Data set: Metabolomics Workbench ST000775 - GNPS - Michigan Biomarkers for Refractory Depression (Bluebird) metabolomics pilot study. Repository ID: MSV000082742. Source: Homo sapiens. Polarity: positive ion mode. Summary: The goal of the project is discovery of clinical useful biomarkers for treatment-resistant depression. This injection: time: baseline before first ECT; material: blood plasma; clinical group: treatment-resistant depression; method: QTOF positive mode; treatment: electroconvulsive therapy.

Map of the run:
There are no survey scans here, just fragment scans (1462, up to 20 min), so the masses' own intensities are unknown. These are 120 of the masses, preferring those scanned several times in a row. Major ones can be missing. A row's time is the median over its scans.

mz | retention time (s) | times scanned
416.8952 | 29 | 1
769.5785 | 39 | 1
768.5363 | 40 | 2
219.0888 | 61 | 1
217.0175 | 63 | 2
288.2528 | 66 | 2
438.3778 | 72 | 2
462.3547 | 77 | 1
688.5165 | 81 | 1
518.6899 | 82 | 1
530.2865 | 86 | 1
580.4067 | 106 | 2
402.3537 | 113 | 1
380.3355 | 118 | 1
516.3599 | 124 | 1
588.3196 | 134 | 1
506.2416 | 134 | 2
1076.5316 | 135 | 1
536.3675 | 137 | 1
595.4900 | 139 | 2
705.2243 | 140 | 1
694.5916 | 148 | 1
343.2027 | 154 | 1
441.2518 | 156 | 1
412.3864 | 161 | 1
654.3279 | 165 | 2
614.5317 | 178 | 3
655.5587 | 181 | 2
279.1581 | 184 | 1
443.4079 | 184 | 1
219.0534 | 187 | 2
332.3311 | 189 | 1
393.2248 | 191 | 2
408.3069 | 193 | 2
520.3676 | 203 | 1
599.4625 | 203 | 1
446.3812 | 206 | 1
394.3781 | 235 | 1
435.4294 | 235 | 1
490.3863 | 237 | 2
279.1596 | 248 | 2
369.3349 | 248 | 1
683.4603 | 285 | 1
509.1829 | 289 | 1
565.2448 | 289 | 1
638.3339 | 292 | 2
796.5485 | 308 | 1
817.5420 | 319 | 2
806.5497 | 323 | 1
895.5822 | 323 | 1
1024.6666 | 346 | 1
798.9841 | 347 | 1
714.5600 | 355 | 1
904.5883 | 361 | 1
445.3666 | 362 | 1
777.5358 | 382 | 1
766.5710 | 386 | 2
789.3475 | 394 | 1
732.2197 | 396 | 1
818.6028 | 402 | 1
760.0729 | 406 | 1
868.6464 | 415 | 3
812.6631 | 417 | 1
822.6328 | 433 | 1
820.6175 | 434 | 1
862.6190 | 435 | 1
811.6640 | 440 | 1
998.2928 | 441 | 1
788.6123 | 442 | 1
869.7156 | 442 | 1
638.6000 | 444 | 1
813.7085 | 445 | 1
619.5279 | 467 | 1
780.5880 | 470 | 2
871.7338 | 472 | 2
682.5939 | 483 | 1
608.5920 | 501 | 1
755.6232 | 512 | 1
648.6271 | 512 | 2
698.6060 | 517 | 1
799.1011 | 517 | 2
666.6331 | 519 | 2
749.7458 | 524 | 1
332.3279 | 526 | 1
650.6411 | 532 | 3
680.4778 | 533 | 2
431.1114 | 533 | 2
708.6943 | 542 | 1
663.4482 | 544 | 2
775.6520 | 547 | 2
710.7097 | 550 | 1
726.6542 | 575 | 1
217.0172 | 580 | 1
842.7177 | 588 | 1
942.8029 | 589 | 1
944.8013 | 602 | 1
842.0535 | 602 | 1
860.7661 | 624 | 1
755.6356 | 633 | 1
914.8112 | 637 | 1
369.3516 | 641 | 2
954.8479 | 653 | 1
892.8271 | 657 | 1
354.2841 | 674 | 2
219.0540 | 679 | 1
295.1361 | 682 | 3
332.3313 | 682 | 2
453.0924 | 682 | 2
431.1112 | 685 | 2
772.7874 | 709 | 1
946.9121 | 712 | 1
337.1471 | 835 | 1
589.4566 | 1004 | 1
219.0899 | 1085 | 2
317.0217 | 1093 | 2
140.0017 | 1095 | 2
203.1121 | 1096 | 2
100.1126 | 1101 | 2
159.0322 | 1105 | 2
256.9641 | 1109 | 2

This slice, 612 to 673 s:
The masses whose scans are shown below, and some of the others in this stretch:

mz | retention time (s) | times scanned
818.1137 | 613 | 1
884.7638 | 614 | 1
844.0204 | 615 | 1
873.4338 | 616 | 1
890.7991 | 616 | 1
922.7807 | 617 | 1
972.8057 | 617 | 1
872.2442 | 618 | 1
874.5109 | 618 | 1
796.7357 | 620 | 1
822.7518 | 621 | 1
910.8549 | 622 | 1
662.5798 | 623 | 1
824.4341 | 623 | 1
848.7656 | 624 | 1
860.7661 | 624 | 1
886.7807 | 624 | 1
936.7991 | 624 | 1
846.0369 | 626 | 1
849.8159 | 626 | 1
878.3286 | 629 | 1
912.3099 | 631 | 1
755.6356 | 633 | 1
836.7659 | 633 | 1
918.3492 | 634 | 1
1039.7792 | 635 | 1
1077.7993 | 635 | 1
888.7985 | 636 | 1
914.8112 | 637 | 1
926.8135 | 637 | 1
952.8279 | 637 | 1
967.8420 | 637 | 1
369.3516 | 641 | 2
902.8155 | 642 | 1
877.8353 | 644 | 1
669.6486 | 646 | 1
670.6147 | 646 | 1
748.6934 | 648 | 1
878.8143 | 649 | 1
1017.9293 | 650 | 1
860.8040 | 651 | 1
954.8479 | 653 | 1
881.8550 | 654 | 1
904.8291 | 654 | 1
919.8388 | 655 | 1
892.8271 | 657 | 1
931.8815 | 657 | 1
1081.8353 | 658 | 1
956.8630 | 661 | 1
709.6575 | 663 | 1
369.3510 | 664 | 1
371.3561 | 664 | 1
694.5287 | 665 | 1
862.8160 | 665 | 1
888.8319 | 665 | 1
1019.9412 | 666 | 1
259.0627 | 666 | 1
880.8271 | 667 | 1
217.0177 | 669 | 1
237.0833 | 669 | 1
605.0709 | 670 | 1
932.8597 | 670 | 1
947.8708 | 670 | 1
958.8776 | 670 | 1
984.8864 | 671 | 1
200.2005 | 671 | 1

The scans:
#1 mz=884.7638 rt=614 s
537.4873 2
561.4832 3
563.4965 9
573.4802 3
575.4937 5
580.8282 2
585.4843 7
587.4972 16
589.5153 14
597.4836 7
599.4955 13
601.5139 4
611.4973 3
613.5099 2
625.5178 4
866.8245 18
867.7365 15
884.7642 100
Ion formula C56H102NO6+; adduct and structure open.

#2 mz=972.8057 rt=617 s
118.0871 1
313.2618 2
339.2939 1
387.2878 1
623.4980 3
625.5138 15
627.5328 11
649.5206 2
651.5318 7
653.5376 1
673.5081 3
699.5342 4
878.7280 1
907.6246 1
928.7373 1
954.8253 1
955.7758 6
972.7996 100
Ion formula C63H106NO6+; adduct and structure open. Confidence 0.99. Likely class: Glycerolipids.
Annotated peaks: 387.2878 C25H39O3+; 627.5328 C41H71O4+; 649.5206 C43H69O4+; 651.5318 C43H71O4+; 699.5342 C47H71O4+; 878.7280 C56H96NO6+ (C7H10 lost); 928.7373 C60H98NO6+ (C3H8 lost); 955.7758 C63H103O6+ (NH3 lost); 972.7996 precursor

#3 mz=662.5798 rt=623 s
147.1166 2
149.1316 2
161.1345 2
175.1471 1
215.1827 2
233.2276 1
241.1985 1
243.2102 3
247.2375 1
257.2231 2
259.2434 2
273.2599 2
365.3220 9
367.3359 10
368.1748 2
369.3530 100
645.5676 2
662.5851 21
Tentatively the lipid CE 18:4 (C45H72O2, [M+NH4]+). Confidence 0.68.
Annotated peaks: 365.3220 C27H41+; 367.3359 C27H43+; 369.3530 C27H45+; 662.5851 precursor

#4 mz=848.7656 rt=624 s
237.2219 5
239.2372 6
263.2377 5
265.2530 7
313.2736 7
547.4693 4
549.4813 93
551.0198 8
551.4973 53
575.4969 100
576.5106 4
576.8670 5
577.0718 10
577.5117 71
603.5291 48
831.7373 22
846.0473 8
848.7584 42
Ion formula C53H102NO6+; adduct and structure open.

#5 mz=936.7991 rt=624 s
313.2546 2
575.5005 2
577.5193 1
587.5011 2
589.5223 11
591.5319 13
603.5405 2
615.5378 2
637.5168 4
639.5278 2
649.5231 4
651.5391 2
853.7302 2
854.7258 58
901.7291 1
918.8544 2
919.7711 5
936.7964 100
Ion formula C60H106NO6+; adduct and structure open. A better scan would help confirm this. Confidence 0.97.
Annotated peaks: 589.5223 C38H69O4+; 591.5319 C38H71O4+; 637.5168 C42H69O4+; 649.5231 C43H69O4+; 854.7258 C54H96NO6+ (C6H10 lost); 919.7711 C60H103O6+ (NH3 lost); 936.7964 precursor

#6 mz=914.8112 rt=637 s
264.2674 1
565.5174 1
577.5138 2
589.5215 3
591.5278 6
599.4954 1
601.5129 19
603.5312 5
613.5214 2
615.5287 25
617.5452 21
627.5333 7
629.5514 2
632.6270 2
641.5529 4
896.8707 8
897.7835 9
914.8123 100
Ion formula C58H108NO6+; adduct and structure open. Confidence 0.99. Likely class: Glycerolipids.
Annotated peaks: 264.2674 C18H34N+; 565.5174 C36H69O4+; 589.5215 C38H69O4+; 603.5312 C39H71O4+; 613.5214 C40H69O4+; 627.5333 C41H71O4+; 629.5514 C41H73O4+; 641.5529 C42H73O4+; 914.8123 precursor

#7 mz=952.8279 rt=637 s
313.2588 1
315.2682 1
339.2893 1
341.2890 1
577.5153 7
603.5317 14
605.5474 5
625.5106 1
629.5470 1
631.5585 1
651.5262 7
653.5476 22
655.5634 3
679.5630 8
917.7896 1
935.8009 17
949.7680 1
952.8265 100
Ion formula C61H110NO6+; adduct and structure open. Confidence 1.00.
Annotated peaks: 315.2682 C22H35O+; 339.2893 C21H39O3+; 603.5317 C39H71O4+; 605.5474 C39H73O4+; 629.5470 C41H73O4+; 653.5476 C43H73O4+; 655.5634 C43H75O4+; 679.5630 C45H75O4+; 935.8009 C61H107O6+ (NH3 lost); 952.8265 precursor

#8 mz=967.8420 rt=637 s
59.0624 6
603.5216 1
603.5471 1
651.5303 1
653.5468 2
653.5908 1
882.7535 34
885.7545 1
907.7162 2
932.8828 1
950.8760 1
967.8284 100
Ion formula C61H111N2O6+; adduct and structure open. This ion alone may not settle the call. Confidence 0.93.
Annotated peaks: 882.7535 C56H100NO6+ (C5H11N lost)

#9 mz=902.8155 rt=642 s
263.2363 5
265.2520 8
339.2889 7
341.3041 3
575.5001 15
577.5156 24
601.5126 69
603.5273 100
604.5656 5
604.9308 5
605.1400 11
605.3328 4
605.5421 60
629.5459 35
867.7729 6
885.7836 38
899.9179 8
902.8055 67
Precursor ion composition C57H108NO6+; no structure assigned.
Annotated peaks: 263.2363 C18H31O+; 265.2520 C18H33O+; 339.2889 C21H39O3+; 575.5001 C37H67O4+; 577.5156 C37H69O4+; 604.5656 C39H74NO3+

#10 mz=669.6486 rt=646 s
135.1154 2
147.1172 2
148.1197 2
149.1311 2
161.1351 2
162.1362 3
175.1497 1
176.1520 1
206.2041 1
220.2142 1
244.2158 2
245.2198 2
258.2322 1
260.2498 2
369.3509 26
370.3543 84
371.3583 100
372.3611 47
Tentative formulas, best first: C41H85N2O4+, score 0.18.

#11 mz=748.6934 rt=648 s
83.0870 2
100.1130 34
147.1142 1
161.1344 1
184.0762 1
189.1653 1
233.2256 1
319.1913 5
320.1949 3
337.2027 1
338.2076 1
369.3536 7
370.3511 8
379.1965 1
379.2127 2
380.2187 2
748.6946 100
Tentative composition C51H90NO2+. Confidence 0.43.
Annotated peaks: 83.0870 C6H11+; 369.3536 C27H45+; 748.6946 precursor

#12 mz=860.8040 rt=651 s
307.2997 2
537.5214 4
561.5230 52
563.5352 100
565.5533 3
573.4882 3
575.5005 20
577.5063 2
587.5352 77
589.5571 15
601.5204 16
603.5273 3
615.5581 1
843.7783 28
Ion formula C55H106NO5+; adduct and structure open.

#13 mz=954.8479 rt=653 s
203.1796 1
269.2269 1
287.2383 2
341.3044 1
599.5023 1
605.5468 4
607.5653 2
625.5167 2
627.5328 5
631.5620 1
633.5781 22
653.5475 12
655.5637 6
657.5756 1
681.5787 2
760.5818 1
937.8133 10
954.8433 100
Ion formula C61H112NO6+; adduct and structure open. Confidence 1.00.
Annotated peaks: 203.1796 C15H23+; 269.2269 C20H29+; 287.2383 C20H31O+; 341.3044 C21H41O3+; 599.5023 C39H67O4+; 605.5468 C39H73O4+; 607.5653 C39H75O4+; 625.5167 C41H69O4+; 627.5328 C41H71O4+; 633.5781 C41H77O4+; 653.5475 C43H73O4+; 655.5637 C43H75O4+; 681.5787 C45H77O4+; 954.8433 precursor

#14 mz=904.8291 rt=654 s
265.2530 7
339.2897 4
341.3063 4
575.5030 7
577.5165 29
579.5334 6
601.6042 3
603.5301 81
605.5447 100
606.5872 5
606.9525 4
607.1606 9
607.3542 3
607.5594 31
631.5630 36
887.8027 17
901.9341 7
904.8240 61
Precursor ion composition C57H110NO6+; no structure assigned.
Annotated peaks: 265.2530 C18H33O+; 341.3063 C21H41O3+; 575.5030 C37H67O4+; 577.5165 C37H69O4+; 579.5334 C37H71O4+; 606.5872 C39H76NO3+; 631.5630 C41H75O4+; 887.8027 C57H107O6+ (NH3 lost); 904.8240 precursor

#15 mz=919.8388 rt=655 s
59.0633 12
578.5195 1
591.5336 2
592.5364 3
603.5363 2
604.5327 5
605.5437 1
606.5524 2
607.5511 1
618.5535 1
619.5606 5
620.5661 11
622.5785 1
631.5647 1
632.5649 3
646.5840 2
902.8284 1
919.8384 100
Tentative composition C57H111N2O6+. This ion alone may not settle the call. Confidence 0.72.
Annotated peaks: 578.5195 C36H68NO4+; 604.5327 C38H70NO4+; 605.5437 C34H73N2O6+; 619.5606 C35H75N2O6+; 620.5661 C39H74NO4+; 622.5785 C39H76NO4+; 632.5649 C40H74NO4+; 919.8384 precursor

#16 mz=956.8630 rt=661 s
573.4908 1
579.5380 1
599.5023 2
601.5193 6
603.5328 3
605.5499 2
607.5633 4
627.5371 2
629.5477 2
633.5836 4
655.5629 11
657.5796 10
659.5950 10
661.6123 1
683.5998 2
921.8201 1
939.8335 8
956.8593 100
Level 3: TG 58:4 | C61H110O6 | [M+NH4]+.
Annotated peaks: 573.4908 C37H65O4+; 579.5380 C37H71O4+; 599.5023 C39H67O4+; 601.5193 C39H69O4+; 603.5328 C39H71O4+; 605.5499 C39H73O4+; 607.5633 C39H75O4+; 627.5371 C41H71O4+; 629.5477 C41H73O4+; 633.5836 C41H77O4+; 655.5629 C43H75O4+; 657.5796 C43H77O4+; 659.5950 C43H79O4+; 661.6123 C43H81O4+; 683.5998 C45H79O4+; 939.8335 C61H111O6+ (NH3 lost); 956.8593 precursor

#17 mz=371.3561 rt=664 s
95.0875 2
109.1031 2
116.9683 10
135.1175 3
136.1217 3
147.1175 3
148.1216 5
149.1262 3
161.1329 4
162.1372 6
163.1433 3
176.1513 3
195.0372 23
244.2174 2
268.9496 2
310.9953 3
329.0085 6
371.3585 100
Small ions: 163.1433 C7H19N2O2+, 161.1329 C12H17+, 147.1175 C11H15+, 135.1175 C10H15+.

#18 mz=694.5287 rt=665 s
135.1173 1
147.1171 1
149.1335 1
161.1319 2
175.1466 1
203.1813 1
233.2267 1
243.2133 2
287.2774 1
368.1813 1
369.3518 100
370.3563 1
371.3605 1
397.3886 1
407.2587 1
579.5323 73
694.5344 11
Tentatively the lipid PA 34:0 (C37H73O8P, [M+NH4]+). Confidence 0.68.
Annotated peaks: 369.3518 C27H45+; 694.5344 precursor

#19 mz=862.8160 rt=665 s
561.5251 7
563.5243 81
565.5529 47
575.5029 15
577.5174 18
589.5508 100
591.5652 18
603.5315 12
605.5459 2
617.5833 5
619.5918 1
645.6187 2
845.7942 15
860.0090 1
Ion formula C55H108NO5+; adduct and structure open. Confidence 1.00.
Annotated peaks: 561.5251 C37H69O3+; 565.5529 C37H73O3+; 577.5174 C37H69O4+; 617.5833 C41H77O3+; 845.7942 C55H105O5+ (NH3 lost)

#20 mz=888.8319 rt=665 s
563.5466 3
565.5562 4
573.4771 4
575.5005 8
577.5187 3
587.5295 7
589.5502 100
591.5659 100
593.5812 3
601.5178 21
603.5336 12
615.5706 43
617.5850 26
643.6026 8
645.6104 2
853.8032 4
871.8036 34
Ion formula C57H110NO5+; adduct and structure open.

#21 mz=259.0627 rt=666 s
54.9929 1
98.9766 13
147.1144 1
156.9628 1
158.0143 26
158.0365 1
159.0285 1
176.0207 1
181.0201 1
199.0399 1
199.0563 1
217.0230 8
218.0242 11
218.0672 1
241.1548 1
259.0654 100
Probably not a sample metabolite as such: iron adduct ion, FeC13H17NO+. Confidence 0.67.

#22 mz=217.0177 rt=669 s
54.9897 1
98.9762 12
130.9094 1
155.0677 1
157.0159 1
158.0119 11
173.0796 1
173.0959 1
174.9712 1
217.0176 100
Probably not a sample metabolite as such: iron adduct ion, FeC10H11NO+. Confidence 0.55.

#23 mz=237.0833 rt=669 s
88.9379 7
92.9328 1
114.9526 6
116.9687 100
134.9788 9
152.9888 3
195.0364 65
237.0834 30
Reads as inorganic or metal-containing ion. Confidence 0.93.

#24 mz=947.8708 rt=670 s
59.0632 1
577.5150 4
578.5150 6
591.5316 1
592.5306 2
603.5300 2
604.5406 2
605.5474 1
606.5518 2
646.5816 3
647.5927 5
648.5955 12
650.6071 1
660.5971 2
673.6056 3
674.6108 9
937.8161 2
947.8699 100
Tentative composition C60H116NO6+. What was isolated is the M+1 isotope of that ion. Confidence 0.76.

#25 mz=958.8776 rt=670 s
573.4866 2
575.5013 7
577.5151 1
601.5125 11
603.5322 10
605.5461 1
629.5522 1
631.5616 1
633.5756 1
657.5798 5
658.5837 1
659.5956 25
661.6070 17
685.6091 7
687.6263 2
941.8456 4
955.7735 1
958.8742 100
Ion formula C61H116NO6+; adduct and structure open. Confidence 1.00.
Annotated peaks: 573.4866 C37H65O4+; 575.5013 C37H67O4+; 603.5322 C39H71O4+; 629.5522 C41H73O4+; 657.5798 C43H77O4+; 659.5956 C43H79O4+; 685.6091 C45H81O4+; 687.6263 C45H83O4+; 958.8742 precursor

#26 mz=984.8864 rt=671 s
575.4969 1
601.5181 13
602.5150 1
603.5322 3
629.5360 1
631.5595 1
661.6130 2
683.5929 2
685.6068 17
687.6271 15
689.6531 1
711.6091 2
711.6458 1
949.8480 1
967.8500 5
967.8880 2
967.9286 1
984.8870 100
Formula only (level 4): ion C63H118NO6+; adduct uncertain.
Annotated peaks: 601.5181 C39H69O4+; 602.5150 C38H68NO4+; 603.5322 C39H71O4+; 661.6130 C43H81O4+; 687.6271 C45H83O4+; 711.6458 C44H87O6+; 984.8870 precursor

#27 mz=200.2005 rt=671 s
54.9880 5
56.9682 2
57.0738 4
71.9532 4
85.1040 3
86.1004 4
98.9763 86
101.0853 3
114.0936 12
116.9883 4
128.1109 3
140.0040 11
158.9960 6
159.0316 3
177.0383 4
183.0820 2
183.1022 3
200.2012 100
Tentative composition C12H26NO+. This spectrum alone may not be enough to confirm it. Much of the strong signal is not assigned to this ion.

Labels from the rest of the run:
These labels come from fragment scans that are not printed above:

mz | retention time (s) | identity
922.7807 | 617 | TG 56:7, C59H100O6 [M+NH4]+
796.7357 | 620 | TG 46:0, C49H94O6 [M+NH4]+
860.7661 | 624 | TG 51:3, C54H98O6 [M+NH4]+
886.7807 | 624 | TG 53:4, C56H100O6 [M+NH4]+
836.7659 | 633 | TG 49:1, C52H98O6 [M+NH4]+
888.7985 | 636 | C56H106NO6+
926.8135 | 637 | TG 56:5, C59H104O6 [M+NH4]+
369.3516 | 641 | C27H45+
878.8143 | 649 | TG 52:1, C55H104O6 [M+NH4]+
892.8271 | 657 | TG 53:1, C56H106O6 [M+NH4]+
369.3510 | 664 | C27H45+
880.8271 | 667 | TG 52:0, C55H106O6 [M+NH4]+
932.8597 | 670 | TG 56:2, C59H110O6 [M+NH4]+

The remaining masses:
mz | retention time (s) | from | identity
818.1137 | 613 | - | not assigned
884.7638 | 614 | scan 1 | probably C56H102NO6+
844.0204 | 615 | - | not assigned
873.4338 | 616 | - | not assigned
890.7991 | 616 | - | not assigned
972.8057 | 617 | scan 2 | C63H106NO6+
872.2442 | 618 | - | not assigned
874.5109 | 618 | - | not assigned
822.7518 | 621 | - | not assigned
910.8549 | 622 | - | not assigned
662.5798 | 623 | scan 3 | tentatively CE 18:4, C45H72O2 [M+NH4]+
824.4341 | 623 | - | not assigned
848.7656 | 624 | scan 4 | probably C53H102NO6+
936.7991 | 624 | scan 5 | probably C60H106NO6+
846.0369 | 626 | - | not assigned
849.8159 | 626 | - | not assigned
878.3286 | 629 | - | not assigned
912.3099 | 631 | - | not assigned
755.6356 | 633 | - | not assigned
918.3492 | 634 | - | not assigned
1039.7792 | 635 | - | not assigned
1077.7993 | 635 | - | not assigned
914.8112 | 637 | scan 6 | C58H108NO6+
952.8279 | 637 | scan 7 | C61H110NO6+
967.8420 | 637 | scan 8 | probably C61H111N2O6+
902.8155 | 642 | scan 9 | C57H108NO6+
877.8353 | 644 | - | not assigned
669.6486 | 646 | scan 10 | not assigned
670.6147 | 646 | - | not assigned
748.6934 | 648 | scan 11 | tentatively C51H90NO2+
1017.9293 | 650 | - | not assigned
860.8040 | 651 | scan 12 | probably C55H106NO5+
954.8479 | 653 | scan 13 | C61H112NO6+
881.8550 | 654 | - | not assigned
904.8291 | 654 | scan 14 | C57H110NO6+
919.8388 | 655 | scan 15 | tentatively C57H111N2O6+
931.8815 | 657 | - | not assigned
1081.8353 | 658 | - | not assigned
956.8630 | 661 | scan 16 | TG 58:4, C61H110O6 [M+NH4]+
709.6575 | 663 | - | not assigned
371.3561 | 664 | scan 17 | not assigned
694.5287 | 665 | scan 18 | tentatively PA 34:0, C37H73O8P [M+NH4]+
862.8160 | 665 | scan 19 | C55H108NO5+
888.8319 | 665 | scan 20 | probably C57H110NO5+
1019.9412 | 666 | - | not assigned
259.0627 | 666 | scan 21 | probably an iron adduct ion
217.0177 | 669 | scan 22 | probably an iron adduct ion
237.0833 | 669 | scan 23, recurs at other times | probably an inorganic or metal-containing ion (perhaps background, or a peak's tail)
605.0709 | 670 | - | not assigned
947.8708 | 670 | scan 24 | perhaps an isotope peak of C60H116NO6+
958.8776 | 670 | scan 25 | C61H116NO6+
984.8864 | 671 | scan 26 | C63H118NO6+
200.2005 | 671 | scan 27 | tentatively C12H26NO+ (the spectrum may be mixed)